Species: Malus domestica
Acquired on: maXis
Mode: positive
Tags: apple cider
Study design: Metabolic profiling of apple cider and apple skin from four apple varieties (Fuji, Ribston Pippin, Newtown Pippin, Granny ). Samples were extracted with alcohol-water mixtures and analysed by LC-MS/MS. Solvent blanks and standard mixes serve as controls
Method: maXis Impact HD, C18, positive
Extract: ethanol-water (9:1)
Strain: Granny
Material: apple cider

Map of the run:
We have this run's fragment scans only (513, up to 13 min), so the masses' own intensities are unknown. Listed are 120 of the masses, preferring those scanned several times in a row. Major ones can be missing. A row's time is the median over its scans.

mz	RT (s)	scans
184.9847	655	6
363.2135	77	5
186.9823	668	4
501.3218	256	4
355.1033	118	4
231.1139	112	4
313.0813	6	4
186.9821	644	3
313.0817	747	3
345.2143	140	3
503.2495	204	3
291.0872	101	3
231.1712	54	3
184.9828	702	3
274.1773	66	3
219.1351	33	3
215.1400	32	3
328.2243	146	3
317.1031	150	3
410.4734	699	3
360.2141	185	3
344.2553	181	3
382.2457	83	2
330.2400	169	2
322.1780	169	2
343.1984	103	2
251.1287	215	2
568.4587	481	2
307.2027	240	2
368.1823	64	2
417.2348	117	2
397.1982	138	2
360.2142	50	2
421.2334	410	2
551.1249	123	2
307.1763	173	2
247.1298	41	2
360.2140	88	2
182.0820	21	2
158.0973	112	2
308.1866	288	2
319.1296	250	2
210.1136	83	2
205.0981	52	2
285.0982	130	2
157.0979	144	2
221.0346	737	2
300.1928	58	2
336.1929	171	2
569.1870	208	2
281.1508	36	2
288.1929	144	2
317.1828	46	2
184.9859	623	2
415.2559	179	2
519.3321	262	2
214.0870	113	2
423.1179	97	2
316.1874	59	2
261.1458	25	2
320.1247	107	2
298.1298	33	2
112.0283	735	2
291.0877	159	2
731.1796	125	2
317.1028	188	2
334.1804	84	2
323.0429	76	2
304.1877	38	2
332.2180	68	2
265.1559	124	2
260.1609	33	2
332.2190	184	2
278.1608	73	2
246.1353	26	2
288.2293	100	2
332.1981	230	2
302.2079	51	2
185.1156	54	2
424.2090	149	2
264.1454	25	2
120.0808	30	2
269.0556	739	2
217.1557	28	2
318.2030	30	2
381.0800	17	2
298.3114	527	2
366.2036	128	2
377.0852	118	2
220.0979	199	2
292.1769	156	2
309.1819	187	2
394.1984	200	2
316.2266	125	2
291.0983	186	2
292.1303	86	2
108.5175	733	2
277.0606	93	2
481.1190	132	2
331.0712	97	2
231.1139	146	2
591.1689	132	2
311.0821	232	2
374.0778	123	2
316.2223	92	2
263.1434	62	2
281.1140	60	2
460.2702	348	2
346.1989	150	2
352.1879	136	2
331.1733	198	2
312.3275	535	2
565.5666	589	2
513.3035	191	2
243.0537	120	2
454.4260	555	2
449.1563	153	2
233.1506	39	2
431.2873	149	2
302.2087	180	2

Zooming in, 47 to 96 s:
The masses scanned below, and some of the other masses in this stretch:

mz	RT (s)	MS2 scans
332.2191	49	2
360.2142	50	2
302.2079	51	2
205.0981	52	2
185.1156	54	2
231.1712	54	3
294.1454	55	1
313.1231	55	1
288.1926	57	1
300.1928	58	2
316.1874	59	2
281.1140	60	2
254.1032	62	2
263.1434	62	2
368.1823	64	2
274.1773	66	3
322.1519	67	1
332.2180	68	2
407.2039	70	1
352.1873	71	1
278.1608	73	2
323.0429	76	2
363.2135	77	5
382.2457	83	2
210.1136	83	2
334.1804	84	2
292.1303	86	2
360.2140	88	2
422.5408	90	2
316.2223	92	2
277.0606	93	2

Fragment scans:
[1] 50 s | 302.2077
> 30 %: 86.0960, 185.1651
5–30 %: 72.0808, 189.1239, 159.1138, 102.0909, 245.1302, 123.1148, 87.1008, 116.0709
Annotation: Tentatively Val-Ala-Ile, CCC(C)C(NC(=O)C(C)NC(=O)C(N)C(C)C)C(=O)O or a related isomer (C14H27N3O4, [M+H]+). Estimated probability 0.50. Likely class: Polypeptides.
Assigned peaks: 189.1239 C8H17N2O3+ (loss of C6H11NO); 185.1651 C10H21N2O+ (loss of C4H7NO3); 159.1138 C7H15N2O2+ (loss of C7H13NO2); 116.0709 C5H10NO2+ (loss of C9H18N2O2); 102.0909 C5H12NO+; 86.0960 C5H12N+; 72.0808 C4H10N+

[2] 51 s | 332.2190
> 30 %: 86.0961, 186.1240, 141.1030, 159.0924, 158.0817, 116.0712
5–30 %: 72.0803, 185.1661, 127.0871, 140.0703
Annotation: Best ion formula, uncertain: C15H30N3O5+. This scan alone may not settle the call. Estimated probability 0.88.
Assigned peaks: 186.1240 C8H16N3O2+ (loss of C7H14O3); 159.0924 C10H11N2+; 158.0817 C7H12NO3+ (loss of C8H18N2O2); 141.1030 C7H13N2O+ (loss of C8H17NO4); 140.0703 C7H10NO2+ (loss of C8H20N2O3); 127.0871 C6H11N2O+; 116.0712 C5H10NO2+; 86.0961 C5H12N+; 72.0803 C4H10N+
Chance of each structure for C15H29N3O5 [M+H]+: Leu-Ser-Ile, CCC(C)C(NC(=O)C(CO)NC(=O)C(N)CC(C)C)C(=O)O: 0.06; Leu-Val-Thr, CC(C)CC(N)C(=O)NC(C(=O)NC(C(=O)O)C(C)O)C(C)C: 0.05; Ile-Ser-Ile, CCC(C)C(N)C(=O)NC(CO)C(=O)NC(C(=O)O)C(C)CC: 0.04; Ile-Val-Thr, CCC(C)C(N)C(=O)NC(C(=O)NC(C(=O)O)C(C)O)C(C)C: 0.03; not listed: 0.82

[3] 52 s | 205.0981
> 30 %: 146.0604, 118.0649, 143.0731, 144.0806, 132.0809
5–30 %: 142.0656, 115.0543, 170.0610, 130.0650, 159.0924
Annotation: [M+H]+ of Tryptophan (C11H12N2O2); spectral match. C(=O)(O)C(N)Cc1c[nH]c2ccccc12. (Indoles and derivatives).
Assigned peaks: 170.0610 C11H8NO+ (loss of H2O + NH3); 159.0924 C10H11N2+ tryptophan immonium; 146.0604 C9H8NO+ (loss of C2H5NO); 144.0806 C10H10N+ (loss of CH3NO2); 143.0731 C10H9N+•; 142.0656 C10H8N+ (loss of CH5NO2); 132.0809 C9H10N+ (piece *Cc1c[nH]c2ccccc12); 130.0650 C9H8N+ indolylmethyl (quinolinium); 118.0649 C8H8N+ (piece *c1c[nH]c2ccccc12); 115.0543 C9H7+ (loss of C2H6N2O2)

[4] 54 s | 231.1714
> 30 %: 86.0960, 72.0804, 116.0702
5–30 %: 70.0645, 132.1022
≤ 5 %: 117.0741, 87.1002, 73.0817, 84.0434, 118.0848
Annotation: Likely formula C11H22N2O3 ([M+H]+, ion C11H23N2O3+). Estimated probability 0.99. Likely class: Carboxylic acids and derivatives.
Assigned peaks: 132.1022 C6H14NO2+ (loss of C5H9NO); 116.0702 C5H10NO2+ (loss of C6H13NO); 86.0960 C5H12N+ (loss of C6H11NO3); 72.0804 C4H10N+ (loss of C7H13NO3); 70.0645 C4H8N+ (loss of C7H15NO3)

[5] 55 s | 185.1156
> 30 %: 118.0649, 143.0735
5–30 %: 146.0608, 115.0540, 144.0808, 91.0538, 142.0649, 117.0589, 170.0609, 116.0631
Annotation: Best ion formula, uncertain: C8H18NaO3+. Possibly formed in the source. Some main peaks are unassigned, so the spectrum may be mixed.

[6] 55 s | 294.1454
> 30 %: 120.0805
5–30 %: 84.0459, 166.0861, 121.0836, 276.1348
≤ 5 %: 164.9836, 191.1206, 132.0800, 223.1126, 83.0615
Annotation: Best ion formula, uncertain: C14H20N3O4+. This ion alone may not settle the call. Estimated probability 0.68.
Assigned peaks: 276.1348 C14H18N3O3+ (loss of H2O); 166.0861 C9H12NO2+ (loss of C5H8N2O2); 120.0805 C8H10N+ (loss of C6H10N2O4)

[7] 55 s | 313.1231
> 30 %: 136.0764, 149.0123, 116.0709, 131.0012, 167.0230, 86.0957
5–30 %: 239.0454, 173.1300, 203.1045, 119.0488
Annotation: Low-mass fragments fit 136.0764 C8H10NO+, 116.0709 C5H10NO2+. Possible markers: 136.0764 (tyrosine immonium).

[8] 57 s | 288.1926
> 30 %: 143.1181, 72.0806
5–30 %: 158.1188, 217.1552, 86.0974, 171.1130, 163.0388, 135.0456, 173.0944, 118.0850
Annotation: Tentatively Ala-Val-Val, CC(N)C(=O)NC(C(=O)NC(C(=O)O)C(C)C)C(C)C or a related isomer (C13H25N3O4, [M+H]+). Estimated probability 0.60.
Assigned peaks: 217.1552 C10H21N2O3+ (loss of C3H5NO); 171.1130 C8H15N2O2+ (loss of C5H11NO2); 143.1181 C7H15N2O+ (loss of C6H11NO3); 86.0974 C5H12N+; 72.0806 C4H10N+

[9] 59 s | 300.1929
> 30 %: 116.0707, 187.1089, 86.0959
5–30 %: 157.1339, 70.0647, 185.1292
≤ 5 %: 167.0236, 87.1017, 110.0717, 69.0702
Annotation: Likely formula C14H25N3O4 ([M+H]+, ion C14H26N3O4+). Estimated probability 0.96. Likely class: Carboxylic acids and derivatives.
Assigned peaks: 185.1292 C9H17N2O2+ (loss of C5H9NO2); 157.1339 C8H17N2O+ (loss of C6H9NO3); 116.0707 C5H10NO2+ (loss of C9H16N2O2); 110.0717 C5H8N3+ (loss of C9H18O4); 86.0959 C5H12N+; 70.0647 C4H8N+; 69.0702 C5H9+
Chance of each structure for C14H25N3O4 [M+H]+: Ala-Ile-Pro, CCC(C)C(NC(=O)C(C)N)C(=O)N1CCCC1C(=O)O: 0.11; Ala-Leu-Pro, CC(C)CC(NC(=O)C(C)N)C(=O)N1CCCC1C(=O)O: 0.09; not listed: 0.80

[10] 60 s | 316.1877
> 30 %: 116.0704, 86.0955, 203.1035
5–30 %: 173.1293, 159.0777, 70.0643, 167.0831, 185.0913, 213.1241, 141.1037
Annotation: Likely formula C14H25N3O5 ([M+H]+, ion C14H26N3O5+). This scan alone may not settle the call. Estimated probability 0.93.
Assigned peaks: 213.1241 C10H17N2O3+ (loss of C4H9NO2); 203.1035 C8H15N2O4+ (loss of C6H11NO); 185.0913 C8H13N2O3+ (loss of C6H13NO2); 173.1293 C8H17N2O2+ (loss of C6H9NO3); 116.0704 C5H10NO2+; 86.0955 C5H12N+; 70.0643 C4H8N+
Chance of each structure for C14H25N3O5 [M+H]+: Ser-Pro-Ile, CCC(C)C(NC(=O)C1CCCN1C(=O)C(N)CO)C(=O)O: 0.27; Ser-Pro-Leu, CC(C)CC(NC(=O)C1CCCN1C(=O)C(N)CO)C(=O)O: 0.08; not listed: 0.65

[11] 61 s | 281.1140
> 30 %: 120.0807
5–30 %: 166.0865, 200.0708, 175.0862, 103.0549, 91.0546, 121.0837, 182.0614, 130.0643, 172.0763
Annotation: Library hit: Asp-Phe; C13H16N2O5; [M+H]+; NC(CC(=O)O)C(O)=NC(Cc1ccccc1)C(=O)O. Class: Carboxylic acids and derivatives.
Assigned peaks: 200.0708 C12H10NO2+; 175.0862 C10H11N2O+ (loss of C3H6O4); 172.0763 C11H10NO+ (loss of C2H7NO4); 166.0865 C9H12NO2+ (loss of C4H5NO3); 130.0643 C9H8N+ (loss of C4H9NO5); 120.0807 C8H10N+ phenylalanine immonium; 103.0549 C8H7+ (loss of C5H10N2O5); 91.0546 C7H7+ benzyl/tropylium

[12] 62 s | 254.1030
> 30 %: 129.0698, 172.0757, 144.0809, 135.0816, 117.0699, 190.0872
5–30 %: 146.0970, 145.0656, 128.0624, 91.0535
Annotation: Likely formula C12H15NO5 ([M+H]+, ion C12H16NO5+). Estimated probability 0.99.
Assigned peaks: 190.0872 C11H12NO2+ (loss of CH2O2 + H2O); 172.0757 C11H10NO+; 146.0970 C10H12N+ (loss of C2H4O5); 145.0656 C10H9O+ (loss of C2H7NO4); 144.0809 C10H10N+ (loss of C2H6O5); 129.0698 C10H9+ (loss of C2H7NO5); 128.0624 C10H8+•; 117.0699 C9H9+ (loss of C3H7NO5); 91.0535 C7H7+ (loss of C5H9NO5)

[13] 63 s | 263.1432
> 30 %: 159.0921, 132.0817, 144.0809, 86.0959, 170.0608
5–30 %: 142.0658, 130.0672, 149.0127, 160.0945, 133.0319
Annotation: Low-mass fragments fit 86.0959 C5H12N+. Possible markers: 86.0959 (leucine or isoleucine immonium).

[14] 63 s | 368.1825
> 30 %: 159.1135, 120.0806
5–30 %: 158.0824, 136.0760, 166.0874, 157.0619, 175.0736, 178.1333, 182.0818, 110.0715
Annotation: Best ion formula, uncertain: C17H26N3O6+. Estimated probability 0.68.
Assigned peaks: 182.0818 C9H12NO3+ (loss of C8H14N2O3); 178.1333 C10H16N3+ (loss of C7H10O6); 175.0736 C9H9N3O+•; 159.1135 C7H15N2O2+; 136.0760 C8H10NO+; 120.0806 C8H10N+; 110.0715 C5H8N3+

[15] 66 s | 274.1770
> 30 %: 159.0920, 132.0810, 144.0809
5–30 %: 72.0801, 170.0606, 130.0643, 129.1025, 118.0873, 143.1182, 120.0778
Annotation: Best ion formula, uncertain: C12H24N3O4+. Estimated probability 0.69.
Assigned peaks: 159.0920 C10H11N2+; 144.0809 C10H10N+; 143.1182 C7H15N2O+ (loss of C5H9NO3); 132.0810 C9H10N+; 130.0643 C9H8N+; 129.1025 C6H13N2O+ (loss of C6H11NO3); 118.0873 C5H12NO2+ (loss of C7H12N2O2); 72.0801 C4H10N+

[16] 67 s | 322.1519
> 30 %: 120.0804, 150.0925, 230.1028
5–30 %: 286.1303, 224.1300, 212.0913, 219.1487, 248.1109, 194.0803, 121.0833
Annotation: Neutral losses: 2 H2O to 286.1303. Low-mass fragments fit 120.0804 C8H10N+. Possible markers: 120.0804 (phenylalanine immonium).

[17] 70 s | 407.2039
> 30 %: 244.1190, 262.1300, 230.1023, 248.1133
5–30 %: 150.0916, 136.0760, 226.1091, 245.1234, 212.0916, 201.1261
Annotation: Likely formula C17H30N2O9 ([M+H]+, ion C17H31N2O9+). Estimated probability 0.96. Likely class: Carboxylic acids and derivatives.
Assigned peaks: 248.1133 C10H18NO6+ (loss of C7H13NO3); 244.1190 C11H18NO5+ (loss of C6H13NO4); 230.1023 C10H16NO5+ (loss of C7H15NO4); 212.0916 C10H14NO4+ (loss of C7H17NO5); 150.0916 C9H12NO+; 136.0760 C8H10NO+

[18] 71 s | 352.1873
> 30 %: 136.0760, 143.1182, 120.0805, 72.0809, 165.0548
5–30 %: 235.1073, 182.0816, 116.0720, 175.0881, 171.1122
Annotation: Likely formula C17H25N3O5 ([M+H]+, ion C17H26N3O5+). Estimated probability 0.93.
Assigned peaks: 235.1073 C12H15N2O3+ (loss of C5H11NO2); 182.0816 C9H12NO3+ (loss of C8H14N2O2); 171.1122 C8H15N2O2+ (loss of C9H11NO3); 165.0548 C9H9O3+ (loss of C8H17N3O2); 143.1182 C7H15N2O+; 136.0760 C8H10NO+; 120.0805 C8H10N+; 72.0809 C4H10N+
Chance of each structure for C17H25N3O5 [M+H]+: Val-Ala-Tyr, CC(NC(=O)C(N)C(C)C)C(=O)NC(Cc1ccc(O)cc1)C(=O)O: 0.16; not listed: 0.84

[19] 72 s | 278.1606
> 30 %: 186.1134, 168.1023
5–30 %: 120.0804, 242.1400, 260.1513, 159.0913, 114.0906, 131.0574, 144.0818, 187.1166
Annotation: Likely formula C12H23NO6 ([M+H]+, ion C12H24NO6+). Estimated probability 0.95.
Assigned peaks: 186.1134 C9H16NO3+ (loss of C3H8O3); 168.1023 C9H14NO2+; 144.0818 C10H10N+; 120.0804 C8H10N+; 114.0906 C6H12NO+ (loss of C6H12O5)

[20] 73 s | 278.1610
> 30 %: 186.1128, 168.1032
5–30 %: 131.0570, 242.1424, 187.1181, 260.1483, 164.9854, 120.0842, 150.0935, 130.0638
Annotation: Neutral losses: H2O to 260.1483.

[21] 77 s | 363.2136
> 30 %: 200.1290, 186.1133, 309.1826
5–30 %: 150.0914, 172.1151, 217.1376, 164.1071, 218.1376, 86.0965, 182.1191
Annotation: Likely formula C16H30N2O7 ([M+H]+, ion C16H31N2O7+). This scan alone may not settle the call. Estimated probability 0.83.
Assigned peaks: 200.1290 C10H18NO3+ (loss of C6H13NO4); 186.1133 C9H16NO3+ (loss of C7H15NO4); 164.1071 C10H14NO+; 150.0914 C9H12NO+; 86.0965 C5H12N+

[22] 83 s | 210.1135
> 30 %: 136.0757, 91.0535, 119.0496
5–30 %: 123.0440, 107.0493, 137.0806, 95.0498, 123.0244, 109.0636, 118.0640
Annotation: Neutral losses: C3H9NO2 to 119.0496. Low-mass fragments fit 136.0757 C8H10NO+, 123.0440 C7H7O2+, 107.0493 C7H7O+, 95.0498 C6H7O+. Possible markers: 136.0757 (tyrosine immonium).

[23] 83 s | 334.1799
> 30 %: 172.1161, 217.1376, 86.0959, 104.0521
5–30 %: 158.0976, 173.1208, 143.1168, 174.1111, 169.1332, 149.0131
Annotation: Likely formula C14H27N3O4S ([M+H]+, ion C14H28N3O4S+). Estimated probability 0.98.
Assigned peaks: 217.1376 C10H21N2OS+ (loss of C4H7NO3); 172.1161 C9H18NS+ (loss of C5H10N2O4); 169.1332 C9H17N2O+ (loss of C5H11NO3S); 104.0521 C4H10NS+; 86.0959 C5H12N+
Chance of each structure for C14H27N3O4S [M+H]+: Met-Leu-Ala, CSCCC(N)C(=O)NC(CC(C)C)C(=O)NC(C)C(=O)O: 0.08; Met-Ile-Ala, CCC(C)C(NC(=O)C(N)CCSC)C(=O)NC(C)C(=O)O: 0.05; not listed: 0.87

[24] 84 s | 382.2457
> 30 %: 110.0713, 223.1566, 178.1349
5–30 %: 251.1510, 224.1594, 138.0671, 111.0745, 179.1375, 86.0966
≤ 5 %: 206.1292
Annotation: Likely formula C18H31N5O4 ([M+H]+, ion C18H32N5O4+). Estimated probability 0.98. Likely class: Polypeptides.
Assigned peaks: 251.1510 C12H19N4O2+ (loss of C6H13NO2); 223.1566 C13H21NO2+•; 206.1292 C11H16N3O+ (loss of C7H16N2O3); 138.0671 C6H8N3O+; 110.0713 C5H8N3+; 86.0966 C5H12N+
Chance of each structure for C18H31N5O4 [M+H]+: CC(C)CC(NC(=O)C(CC(C)C)NC(=O)C(N)Cc1cnc[nH]1)C(=O)O: 0.16; CCC(C)C(NC(=O)C(CC(C)C)NC(=O)C(N)Cc1cnc[nH]1)C(=O)O: 0.08; CCC(C)C(NC(=O)C(NC(=O)C(N)Cc1cnc[nH]1)C(C)CC)C(=O)O: 0.08; CCC(C)C(NC(=O)C(N)Cc1cnc[nH]1)C(=O)NC(CC(C)C)C(=O)O: 0.06; not listed: 0.62

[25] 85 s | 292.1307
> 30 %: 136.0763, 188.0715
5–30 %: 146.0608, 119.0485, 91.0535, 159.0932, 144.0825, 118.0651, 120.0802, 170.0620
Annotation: Ion formula C14H18N3O4+; adduct and structure open. Estimated probability 0.99. Likely class: Carboxylic acids and derivatives.
Assigned peaks: 188.0715 C11H10NO2+ (loss of C3H8N2O2); 146.0608 C9H8NO+ (loss of C5H10N2O3); 136.0763 C8H10NO+ (loss of C6H8N2O3); 120.0802 C8H10N+ (loss of C6H8N2O4); 119.0485 C8H7O+ (loss of C6H11N3O3); 118.0651 C8H8N+ (loss of C6H10N2O4); 91.0535 C7H7+

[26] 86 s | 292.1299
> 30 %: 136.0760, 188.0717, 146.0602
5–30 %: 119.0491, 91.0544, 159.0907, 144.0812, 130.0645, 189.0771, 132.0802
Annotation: Ion formula C14H18N3O4+; adduct and structure open. Estimated probability 0.99. Likely class: Carboxylic acids and derivatives.
Assigned peaks: 188.0717 C11H10NO2+ (loss of C3H8N2O2); 146.0602 C9H8NO+ (loss of C5H10N2O3); 144.0812 C10H10N+ (loss of C4H8N2O4); 136.0760 C8H10NO+ (loss of C6H8N2O3); 132.0802 C9H10N+ (loss of C5H8N2O4); 130.0645 C9H8N+ (loss of C5H10N2O4); 119.0491 C8H7O+ (loss of C6H11N3O3); 91.0544 C7H7+

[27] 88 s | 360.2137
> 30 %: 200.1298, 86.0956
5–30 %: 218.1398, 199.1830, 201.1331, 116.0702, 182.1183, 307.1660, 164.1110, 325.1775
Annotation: Best ion formula, uncertain: C16H30N3O6+. This scan alone may not settle the call.

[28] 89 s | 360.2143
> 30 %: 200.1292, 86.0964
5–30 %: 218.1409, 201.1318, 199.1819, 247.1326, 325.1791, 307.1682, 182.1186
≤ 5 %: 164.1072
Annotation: Likely formula C16H29N3O6 ([M+H]+, ion C16H30N3O6+). This scan alone may not settle the call. Estimated probability 0.89.
Assigned peaks: 247.1326 C15H19O3+; 218.1409 C13H18N2O+•; 200.1292 C10H18NO3+ (loss of C6H12N2O3); 182.1186 C10H16NO2+ (loss of C6H14N2O4); 164.1072 C10H14NO+ (loss of C6H16N2O5); 86.0964 C5H12N+
Chance of each structure for C16H29N3O6 [M+H]+: Leu-Leu-Asp, CC(C)CC(N)C(=O)NC(CC(C)C)C(=O)NC(CC(=O)O)C(=O)O: 0.13; not listed: 0.87

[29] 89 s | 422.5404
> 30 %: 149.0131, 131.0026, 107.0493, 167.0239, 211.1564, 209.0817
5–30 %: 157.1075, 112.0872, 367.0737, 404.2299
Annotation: Low-mass fragments fit 112.0872 C5H10N3+, 107.0493 C7H7O+.

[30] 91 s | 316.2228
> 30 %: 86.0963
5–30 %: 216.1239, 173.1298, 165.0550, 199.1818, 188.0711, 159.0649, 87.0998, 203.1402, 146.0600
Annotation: Low-mass fragments fit 86.0963 C5H12N+. Possible markers: 86.0963 (leucine or isoleucine immonium).

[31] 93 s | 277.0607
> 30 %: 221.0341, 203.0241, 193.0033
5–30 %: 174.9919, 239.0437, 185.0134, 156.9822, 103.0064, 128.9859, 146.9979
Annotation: Reads as metal adduct ion. Estimated probability 0.82.

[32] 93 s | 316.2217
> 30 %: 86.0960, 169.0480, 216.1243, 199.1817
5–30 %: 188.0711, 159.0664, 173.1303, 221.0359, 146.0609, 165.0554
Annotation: Low-mass fragments fit 86.0960 C5H12N+. Possible markers: 86.0960 (leucine or isoleucine immonium).

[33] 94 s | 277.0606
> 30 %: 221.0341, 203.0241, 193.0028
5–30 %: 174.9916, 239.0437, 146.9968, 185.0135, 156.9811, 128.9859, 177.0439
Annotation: Reads as metal adduct ion. Estimated probability 0.82.

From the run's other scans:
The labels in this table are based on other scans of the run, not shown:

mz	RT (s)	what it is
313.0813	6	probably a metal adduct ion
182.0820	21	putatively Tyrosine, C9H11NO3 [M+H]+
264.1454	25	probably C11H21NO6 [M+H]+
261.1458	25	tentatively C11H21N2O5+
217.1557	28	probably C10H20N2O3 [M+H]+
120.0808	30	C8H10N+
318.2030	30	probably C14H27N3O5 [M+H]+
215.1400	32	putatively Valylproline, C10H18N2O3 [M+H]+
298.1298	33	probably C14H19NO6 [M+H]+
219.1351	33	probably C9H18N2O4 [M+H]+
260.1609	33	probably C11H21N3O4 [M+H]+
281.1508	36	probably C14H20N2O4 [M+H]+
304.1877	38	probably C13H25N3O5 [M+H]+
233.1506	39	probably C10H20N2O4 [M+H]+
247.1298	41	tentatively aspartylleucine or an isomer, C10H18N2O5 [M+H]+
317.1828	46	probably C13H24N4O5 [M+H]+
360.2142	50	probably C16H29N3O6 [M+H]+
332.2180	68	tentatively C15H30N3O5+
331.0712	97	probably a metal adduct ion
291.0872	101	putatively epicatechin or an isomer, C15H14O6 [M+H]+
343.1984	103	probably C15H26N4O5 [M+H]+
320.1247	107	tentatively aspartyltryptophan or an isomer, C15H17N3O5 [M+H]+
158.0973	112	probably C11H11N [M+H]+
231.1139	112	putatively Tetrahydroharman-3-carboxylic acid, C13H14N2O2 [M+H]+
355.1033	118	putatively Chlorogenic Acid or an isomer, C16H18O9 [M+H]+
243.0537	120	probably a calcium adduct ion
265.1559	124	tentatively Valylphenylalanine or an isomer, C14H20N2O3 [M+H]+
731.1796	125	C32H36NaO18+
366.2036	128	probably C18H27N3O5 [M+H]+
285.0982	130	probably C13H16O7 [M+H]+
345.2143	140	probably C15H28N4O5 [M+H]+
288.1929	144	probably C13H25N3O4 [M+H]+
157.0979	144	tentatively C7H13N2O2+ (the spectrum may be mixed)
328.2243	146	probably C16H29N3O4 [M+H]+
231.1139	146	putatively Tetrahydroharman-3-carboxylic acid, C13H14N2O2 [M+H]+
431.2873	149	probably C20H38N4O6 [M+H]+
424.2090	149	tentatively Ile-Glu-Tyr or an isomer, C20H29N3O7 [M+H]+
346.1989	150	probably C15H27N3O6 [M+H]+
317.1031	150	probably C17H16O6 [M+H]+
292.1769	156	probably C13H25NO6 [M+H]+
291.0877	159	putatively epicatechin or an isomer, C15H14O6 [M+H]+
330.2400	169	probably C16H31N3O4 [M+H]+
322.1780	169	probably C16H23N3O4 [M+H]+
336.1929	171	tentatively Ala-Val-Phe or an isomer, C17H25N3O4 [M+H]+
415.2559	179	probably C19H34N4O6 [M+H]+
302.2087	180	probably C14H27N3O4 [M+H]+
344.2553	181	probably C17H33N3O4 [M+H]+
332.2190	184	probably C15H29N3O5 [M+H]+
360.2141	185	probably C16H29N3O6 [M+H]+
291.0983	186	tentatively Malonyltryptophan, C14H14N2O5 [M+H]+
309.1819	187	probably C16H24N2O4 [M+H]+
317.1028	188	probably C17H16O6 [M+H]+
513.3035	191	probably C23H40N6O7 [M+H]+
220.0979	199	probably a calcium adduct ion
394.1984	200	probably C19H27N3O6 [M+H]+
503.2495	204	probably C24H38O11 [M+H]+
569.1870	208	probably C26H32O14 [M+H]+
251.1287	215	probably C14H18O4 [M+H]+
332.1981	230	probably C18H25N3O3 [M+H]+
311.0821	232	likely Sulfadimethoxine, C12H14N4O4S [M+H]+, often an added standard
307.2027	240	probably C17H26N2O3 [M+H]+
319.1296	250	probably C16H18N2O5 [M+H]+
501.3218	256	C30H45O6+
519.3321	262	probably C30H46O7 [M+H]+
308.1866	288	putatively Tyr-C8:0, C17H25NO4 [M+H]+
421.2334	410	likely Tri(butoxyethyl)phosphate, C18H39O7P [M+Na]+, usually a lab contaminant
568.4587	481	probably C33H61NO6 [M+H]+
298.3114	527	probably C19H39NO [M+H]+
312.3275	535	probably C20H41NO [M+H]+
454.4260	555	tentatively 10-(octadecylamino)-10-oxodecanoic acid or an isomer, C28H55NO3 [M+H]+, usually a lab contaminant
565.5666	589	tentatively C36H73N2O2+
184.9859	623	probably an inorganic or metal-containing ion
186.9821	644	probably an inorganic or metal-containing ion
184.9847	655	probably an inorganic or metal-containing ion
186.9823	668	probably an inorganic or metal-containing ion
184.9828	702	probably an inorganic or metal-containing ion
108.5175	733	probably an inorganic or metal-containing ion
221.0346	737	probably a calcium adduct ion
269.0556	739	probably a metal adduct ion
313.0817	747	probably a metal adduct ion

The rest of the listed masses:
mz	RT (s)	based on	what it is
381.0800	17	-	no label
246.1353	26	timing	probably [M+H-H2O]+ of the molecule that gives 264.1454 (C11H21NO6)
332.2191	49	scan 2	tentatively C15H30N3O5+
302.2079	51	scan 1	tentatively Val-Ala-Ile or an isomer, C14H27N3O4 [M+H]+
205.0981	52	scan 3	putatively Tryptophan, C11H12N2O2 [M+H]+
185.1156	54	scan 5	tentatively C8H18NaO3+ (the spectrum may be mixed)
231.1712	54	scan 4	probably C11H22N2O3 [M+H]+
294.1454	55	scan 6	tentatively C14H20N3O4+
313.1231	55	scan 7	no label
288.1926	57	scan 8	tentatively Ala-Val-Val or an isomer, C13H25N3O4 [M+H]+
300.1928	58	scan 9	probably C14H25N3O4 [M+H]+
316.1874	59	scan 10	probably C14H25N3O5 [M+H]+
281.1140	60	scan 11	putatively Asp-Phe, C13H16N2O5 [M+H]+
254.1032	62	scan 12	probably C12H15NO5 [M+H]+
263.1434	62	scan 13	no label
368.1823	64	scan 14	tentatively C17H26N3O6+
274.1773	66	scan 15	tentatively C12H24N3O4+
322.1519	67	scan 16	no label
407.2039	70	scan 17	probably C17H30N2O9 [M+H]+
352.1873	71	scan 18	probably C17H25N3O5 [M+H]+
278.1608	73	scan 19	probably C12H23NO6 [M+H]+
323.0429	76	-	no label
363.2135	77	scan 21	probably C16H30N2O7 [M+H]+
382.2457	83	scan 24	probably C18H31N5O4 [M+H]+
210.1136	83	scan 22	no label
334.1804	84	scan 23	probably C14H27N3O4S [M+H]+
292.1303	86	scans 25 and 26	C14H18N3O4+
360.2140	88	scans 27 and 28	probably C16H29N3O6 [M+H]+
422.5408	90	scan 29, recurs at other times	no label (perhaps background, or a peak's tail)
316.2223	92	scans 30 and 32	no label
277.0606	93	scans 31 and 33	probably a metal adduct ion
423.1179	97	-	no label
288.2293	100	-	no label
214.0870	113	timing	probably [M+H-NH3]+ of the molecule that gives 231.1139 (putatively Tetrahydroharman-3-carboxylic acid)
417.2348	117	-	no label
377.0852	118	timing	probably [M+Na]+ of the molecule that gives 355.1033 (putatively Chlorogenic Acid or an isomer)
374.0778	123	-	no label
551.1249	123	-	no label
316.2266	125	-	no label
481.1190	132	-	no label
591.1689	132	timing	probably [2M+Na]+ of the molecule that gives 285.0982 (C13H16O7)
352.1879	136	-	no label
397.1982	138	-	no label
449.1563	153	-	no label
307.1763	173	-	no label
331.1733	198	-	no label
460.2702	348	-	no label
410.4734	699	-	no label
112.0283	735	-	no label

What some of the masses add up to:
- At 25 s, 2 masses probably come from one molecule, C11H21NO6: 264.1454 [M+H]+ and 246.1353 [M+H-H2O]+.
- At 112 s, 2 masses probably come from one molecule, putatively Tetrahydroharman-3-carboxylic acid (C13H14N2O2): 231.1139 [M+H]+ and 214.0870 [M+H-NH3]+.
- At 118 s, 2 masses probably come from one molecule, putatively Chlorogenic Acid or an isomer (C16H18O9): 355.1033 [M+H]+ and 377.0852 [M+Na]+.
- At 130 s, 2 masses probably come from one molecule, C13H16O7: 285.0982 [M+H]+ and 591.1689 [2M+Na]+.